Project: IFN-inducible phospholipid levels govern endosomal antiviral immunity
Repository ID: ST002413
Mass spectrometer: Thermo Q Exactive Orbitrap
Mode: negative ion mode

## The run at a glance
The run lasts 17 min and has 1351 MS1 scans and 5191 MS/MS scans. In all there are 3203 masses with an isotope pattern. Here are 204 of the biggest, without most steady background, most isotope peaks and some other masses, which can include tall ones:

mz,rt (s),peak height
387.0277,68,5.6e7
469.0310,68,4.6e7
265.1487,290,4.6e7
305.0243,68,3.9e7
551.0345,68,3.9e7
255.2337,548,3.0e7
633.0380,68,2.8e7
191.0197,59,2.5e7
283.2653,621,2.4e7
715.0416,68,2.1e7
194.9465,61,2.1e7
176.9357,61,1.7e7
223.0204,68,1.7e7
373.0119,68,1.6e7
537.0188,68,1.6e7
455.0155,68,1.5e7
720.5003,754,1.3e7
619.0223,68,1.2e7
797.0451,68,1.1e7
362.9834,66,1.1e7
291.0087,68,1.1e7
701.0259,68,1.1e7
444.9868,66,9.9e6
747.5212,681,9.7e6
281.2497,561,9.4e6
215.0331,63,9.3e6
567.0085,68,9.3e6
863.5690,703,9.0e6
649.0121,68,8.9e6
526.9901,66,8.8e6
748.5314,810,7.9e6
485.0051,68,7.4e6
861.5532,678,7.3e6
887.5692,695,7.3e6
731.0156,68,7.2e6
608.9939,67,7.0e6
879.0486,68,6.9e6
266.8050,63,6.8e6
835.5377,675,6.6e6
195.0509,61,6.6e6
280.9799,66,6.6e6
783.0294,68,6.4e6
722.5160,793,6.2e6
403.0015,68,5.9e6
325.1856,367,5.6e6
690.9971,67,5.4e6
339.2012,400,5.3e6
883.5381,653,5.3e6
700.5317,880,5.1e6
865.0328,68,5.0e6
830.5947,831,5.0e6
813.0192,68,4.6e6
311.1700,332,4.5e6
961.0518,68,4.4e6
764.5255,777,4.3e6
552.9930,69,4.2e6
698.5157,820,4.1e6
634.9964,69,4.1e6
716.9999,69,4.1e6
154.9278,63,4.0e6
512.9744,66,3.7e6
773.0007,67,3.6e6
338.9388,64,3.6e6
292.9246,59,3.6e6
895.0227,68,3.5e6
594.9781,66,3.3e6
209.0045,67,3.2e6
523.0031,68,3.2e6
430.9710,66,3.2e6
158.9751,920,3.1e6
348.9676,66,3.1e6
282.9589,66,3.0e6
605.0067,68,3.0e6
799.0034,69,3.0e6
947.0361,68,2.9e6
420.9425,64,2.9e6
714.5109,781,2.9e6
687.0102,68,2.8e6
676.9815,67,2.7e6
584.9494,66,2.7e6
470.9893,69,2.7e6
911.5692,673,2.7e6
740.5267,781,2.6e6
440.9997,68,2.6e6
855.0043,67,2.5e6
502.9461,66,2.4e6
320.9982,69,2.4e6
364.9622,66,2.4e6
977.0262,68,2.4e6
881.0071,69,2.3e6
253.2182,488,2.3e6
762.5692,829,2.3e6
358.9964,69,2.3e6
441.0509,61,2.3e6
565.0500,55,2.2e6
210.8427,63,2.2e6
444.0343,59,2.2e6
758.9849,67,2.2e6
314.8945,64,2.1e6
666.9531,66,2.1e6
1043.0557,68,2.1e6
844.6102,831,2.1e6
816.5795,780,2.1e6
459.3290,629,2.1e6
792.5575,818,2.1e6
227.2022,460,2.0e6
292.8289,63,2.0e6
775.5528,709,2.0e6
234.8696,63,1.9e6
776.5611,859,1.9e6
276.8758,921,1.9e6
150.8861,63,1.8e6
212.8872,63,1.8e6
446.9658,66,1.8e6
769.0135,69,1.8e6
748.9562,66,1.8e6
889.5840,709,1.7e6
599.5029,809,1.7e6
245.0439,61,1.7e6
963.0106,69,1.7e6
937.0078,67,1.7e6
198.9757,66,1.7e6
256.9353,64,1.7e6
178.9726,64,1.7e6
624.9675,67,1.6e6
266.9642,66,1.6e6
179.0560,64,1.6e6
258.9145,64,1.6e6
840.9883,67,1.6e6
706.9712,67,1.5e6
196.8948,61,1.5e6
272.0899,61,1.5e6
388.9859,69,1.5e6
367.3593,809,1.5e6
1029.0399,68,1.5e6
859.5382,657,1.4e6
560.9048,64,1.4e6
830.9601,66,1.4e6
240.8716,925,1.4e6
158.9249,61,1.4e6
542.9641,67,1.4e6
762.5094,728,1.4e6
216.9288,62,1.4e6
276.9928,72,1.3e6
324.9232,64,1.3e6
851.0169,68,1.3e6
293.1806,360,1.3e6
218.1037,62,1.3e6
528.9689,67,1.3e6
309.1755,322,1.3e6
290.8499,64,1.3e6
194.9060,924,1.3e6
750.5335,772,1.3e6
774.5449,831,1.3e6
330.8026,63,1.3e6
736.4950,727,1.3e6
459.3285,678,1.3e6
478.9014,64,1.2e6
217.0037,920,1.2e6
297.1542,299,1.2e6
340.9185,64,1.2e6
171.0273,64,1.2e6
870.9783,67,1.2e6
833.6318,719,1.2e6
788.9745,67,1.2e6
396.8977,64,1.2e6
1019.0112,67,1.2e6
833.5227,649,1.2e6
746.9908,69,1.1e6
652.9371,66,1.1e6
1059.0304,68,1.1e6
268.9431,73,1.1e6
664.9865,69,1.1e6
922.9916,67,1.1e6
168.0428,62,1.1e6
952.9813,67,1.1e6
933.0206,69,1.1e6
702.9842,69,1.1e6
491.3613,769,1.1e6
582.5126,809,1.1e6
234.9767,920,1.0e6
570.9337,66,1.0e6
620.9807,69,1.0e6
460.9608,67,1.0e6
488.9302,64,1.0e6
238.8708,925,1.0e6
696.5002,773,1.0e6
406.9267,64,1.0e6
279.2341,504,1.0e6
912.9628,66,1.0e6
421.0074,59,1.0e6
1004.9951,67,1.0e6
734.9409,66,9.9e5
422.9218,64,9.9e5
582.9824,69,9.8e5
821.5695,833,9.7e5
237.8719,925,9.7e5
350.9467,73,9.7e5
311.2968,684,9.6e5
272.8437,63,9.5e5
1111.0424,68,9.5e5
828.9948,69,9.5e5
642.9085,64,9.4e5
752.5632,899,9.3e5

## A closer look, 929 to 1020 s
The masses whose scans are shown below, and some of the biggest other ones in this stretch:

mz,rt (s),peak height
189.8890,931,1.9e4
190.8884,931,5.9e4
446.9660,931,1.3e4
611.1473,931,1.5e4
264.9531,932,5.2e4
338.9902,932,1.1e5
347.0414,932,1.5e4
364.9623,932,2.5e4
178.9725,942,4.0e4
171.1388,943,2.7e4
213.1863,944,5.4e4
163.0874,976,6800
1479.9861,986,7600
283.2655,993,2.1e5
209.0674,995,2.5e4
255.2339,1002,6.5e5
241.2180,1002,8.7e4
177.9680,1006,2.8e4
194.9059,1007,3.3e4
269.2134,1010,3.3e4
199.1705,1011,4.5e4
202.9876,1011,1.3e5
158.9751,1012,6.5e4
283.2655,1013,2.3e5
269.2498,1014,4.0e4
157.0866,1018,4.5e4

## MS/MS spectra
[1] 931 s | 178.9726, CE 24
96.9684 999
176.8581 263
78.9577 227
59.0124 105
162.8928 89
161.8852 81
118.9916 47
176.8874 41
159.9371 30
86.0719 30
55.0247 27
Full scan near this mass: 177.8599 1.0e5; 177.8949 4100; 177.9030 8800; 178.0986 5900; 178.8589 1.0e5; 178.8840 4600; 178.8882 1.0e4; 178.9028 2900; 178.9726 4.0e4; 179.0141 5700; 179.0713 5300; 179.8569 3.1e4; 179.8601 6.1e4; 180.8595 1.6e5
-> Likely inorganic or metal-containing ion. Estimated probability 0.80. The spectrum may be mixed.

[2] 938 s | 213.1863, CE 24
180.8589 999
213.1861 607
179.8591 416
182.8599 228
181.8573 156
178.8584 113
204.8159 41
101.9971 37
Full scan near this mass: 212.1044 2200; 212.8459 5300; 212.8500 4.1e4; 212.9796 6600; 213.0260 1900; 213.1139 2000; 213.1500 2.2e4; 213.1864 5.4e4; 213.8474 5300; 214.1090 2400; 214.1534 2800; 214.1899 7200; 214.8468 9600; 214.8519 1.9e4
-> Likely inorganic or metal-containing ion. Estimated probability 0.80. The spectrum may be mixed.

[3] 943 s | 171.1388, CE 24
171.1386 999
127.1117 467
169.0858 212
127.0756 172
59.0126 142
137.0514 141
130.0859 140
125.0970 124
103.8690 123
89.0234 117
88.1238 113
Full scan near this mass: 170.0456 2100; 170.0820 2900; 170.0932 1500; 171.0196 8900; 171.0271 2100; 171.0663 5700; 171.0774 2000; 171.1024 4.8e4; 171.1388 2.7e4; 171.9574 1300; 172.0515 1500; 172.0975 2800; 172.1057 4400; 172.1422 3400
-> No formula scored well. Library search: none. The spectrum may be mixed.

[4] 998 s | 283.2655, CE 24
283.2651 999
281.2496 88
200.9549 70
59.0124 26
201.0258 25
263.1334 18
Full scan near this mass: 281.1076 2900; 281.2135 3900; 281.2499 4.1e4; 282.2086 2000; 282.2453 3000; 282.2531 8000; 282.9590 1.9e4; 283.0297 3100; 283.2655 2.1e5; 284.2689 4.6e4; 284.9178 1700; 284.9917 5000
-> C18H35O2-; most likely C18H36O2 as [M-H]-. No structure assigned.

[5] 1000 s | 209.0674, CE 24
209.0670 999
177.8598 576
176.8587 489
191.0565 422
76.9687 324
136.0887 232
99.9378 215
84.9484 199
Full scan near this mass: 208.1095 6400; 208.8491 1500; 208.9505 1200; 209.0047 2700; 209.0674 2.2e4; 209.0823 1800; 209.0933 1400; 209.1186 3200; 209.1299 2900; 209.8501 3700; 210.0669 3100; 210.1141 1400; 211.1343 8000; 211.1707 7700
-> Likely inorganic or metal-containing ion. Estimated probability 0.80.

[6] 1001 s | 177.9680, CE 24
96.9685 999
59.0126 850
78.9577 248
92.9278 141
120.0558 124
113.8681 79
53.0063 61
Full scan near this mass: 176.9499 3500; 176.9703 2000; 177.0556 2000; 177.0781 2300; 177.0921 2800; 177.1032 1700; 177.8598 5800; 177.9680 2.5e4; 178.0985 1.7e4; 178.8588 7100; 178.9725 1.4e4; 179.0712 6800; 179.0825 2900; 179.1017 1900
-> Likely inorganic or metal-containing ion. Estimated probability 0.80. The spectrum may be mixed.

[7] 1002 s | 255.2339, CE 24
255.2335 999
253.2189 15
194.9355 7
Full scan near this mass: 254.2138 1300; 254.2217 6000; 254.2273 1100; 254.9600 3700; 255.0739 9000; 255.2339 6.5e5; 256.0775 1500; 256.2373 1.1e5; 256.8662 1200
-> C16H31O2-; most likely C16H32O2 as [M-H]-. No structure assigned.

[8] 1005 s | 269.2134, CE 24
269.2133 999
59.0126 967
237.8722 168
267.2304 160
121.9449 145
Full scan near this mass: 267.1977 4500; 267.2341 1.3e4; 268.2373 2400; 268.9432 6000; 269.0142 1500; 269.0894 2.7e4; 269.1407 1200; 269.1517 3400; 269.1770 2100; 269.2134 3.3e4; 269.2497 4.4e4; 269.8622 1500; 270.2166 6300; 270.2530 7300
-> Best ion formula, uncertain: C16H29O3-. This scan alone may not settle the call. The spectrum may be mixed.

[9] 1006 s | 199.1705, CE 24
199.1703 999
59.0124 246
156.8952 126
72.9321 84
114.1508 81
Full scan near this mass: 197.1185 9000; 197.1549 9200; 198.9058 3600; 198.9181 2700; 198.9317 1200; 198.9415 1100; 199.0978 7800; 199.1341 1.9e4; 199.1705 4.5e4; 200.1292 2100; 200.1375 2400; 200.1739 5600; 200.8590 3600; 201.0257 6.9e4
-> Best ion formula, uncertain: C12H23O2-. This scan alone may not settle the call.

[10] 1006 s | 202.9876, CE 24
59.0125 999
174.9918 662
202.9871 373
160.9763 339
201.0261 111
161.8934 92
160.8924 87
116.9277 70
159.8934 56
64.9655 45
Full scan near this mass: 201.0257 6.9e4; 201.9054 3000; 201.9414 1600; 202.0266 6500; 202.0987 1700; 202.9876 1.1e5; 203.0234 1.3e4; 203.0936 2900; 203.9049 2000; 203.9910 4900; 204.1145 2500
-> Neutral losses: CO to 174.9918, C2H2O to 160.9763. No formula scored well. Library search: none.

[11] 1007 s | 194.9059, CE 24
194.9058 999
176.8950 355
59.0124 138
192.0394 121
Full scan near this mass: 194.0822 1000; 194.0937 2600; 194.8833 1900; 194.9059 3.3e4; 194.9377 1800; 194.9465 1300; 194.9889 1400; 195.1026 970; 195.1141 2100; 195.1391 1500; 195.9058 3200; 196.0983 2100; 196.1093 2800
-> Likely inorganic or metal-containing ion. This scan alone may not settle the call. Estimated probability 0.78.

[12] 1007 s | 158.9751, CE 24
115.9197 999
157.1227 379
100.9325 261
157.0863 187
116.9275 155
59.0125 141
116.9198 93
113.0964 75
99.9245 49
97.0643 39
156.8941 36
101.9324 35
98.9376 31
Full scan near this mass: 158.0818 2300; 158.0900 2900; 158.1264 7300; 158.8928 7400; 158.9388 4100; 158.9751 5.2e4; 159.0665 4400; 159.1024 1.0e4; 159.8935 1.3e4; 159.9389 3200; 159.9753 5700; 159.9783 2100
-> Likely inorganic or metal-containing ion. Estimated probability 0.80.

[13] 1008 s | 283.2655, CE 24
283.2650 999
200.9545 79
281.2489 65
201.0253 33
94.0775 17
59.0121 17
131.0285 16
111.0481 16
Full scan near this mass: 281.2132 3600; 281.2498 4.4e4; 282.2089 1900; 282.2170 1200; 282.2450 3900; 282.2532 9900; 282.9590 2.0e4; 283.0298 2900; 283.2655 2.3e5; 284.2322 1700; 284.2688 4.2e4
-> C18H35O2-; most likely C18H36O2 as [M-H]-. No structure assigned.

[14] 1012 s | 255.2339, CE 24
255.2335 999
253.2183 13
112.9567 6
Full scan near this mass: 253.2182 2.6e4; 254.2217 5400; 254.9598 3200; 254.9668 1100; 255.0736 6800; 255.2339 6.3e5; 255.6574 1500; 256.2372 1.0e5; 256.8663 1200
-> Best ion formula, uncertain: C16H31O2-. This scan alone may not settle the call.

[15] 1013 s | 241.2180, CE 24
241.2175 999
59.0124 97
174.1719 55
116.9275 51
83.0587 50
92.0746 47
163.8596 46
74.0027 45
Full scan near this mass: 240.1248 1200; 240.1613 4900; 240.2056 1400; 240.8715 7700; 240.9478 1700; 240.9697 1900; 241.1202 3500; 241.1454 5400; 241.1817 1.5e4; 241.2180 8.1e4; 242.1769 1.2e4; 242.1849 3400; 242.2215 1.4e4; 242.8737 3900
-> Best ion formula, uncertain: C15H29O2-. This scan alone may not settle the call.

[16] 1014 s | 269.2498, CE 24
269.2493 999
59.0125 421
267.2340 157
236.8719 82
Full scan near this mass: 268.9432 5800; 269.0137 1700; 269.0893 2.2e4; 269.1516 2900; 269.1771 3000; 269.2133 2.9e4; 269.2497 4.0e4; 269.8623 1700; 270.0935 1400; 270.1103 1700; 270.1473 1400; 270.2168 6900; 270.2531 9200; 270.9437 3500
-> C17H33O2-; most likely C17H34O2 as [M-H]-. No structure assigned. The spectrum may be mixed.

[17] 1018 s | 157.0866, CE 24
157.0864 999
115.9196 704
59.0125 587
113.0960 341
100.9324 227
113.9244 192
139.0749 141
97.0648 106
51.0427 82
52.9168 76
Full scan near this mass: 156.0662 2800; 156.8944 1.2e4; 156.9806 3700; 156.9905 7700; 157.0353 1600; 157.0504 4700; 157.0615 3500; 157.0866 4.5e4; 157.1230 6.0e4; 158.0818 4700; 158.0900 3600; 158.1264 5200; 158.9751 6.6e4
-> Neutral losses: CO2 to 113.0960. No formula scored well. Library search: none. The spectrum may be mixed.

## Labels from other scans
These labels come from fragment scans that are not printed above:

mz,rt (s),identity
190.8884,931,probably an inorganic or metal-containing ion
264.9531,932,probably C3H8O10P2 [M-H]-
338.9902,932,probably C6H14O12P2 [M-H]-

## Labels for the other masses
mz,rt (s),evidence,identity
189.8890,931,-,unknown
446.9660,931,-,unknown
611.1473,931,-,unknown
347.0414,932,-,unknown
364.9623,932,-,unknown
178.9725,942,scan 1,probably an inorganic or metal-containing ion
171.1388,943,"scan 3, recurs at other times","unknown (perhaps background, or a peak's tail)"
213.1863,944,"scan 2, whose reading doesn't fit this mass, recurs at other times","unknown (perhaps background, or a peak's tail)"
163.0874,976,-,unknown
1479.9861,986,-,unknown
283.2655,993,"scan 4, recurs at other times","probably C18H36O2 [M-H]- (perhaps background, or a peak's tail)"
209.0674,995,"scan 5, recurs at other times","probably an inorganic or metal-containing ion (perhaps background, or a peak's tail)"
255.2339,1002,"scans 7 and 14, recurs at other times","probably C16H32O2 [M-H]- (perhaps background, or a peak's tail)"
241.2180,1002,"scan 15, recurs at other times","tentatively C15H29O2- (perhaps background, or a peak's tail)"
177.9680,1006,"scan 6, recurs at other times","probably an inorganic or metal-containing ion (perhaps background, or a peak's tail)"
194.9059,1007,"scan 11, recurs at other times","probably an inorganic or metal-containing ion (perhaps background, or a peak's tail)"
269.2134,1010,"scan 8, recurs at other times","tentatively C16H29O3- (the spectrum may be mixed) (perhaps background, or a peak's tail)"
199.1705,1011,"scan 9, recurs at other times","tentatively C12H23O2- (perhaps background, or a peak's tail)"
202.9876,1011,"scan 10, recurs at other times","unknown (perhaps background, or a peak's tail)"
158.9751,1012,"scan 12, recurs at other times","probably an inorganic or metal-containing ion (perhaps background, or a peak's tail)"
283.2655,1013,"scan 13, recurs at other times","probably C18H36O2 [M-H]- (perhaps background, or a peak's tail)"
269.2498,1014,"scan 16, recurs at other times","probably C17H34O2 [M-H]- (the spectrum may be mixed) (perhaps background, or a peak's tail)"
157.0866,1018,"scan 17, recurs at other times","unknown (perhaps background, or a peak's tail)"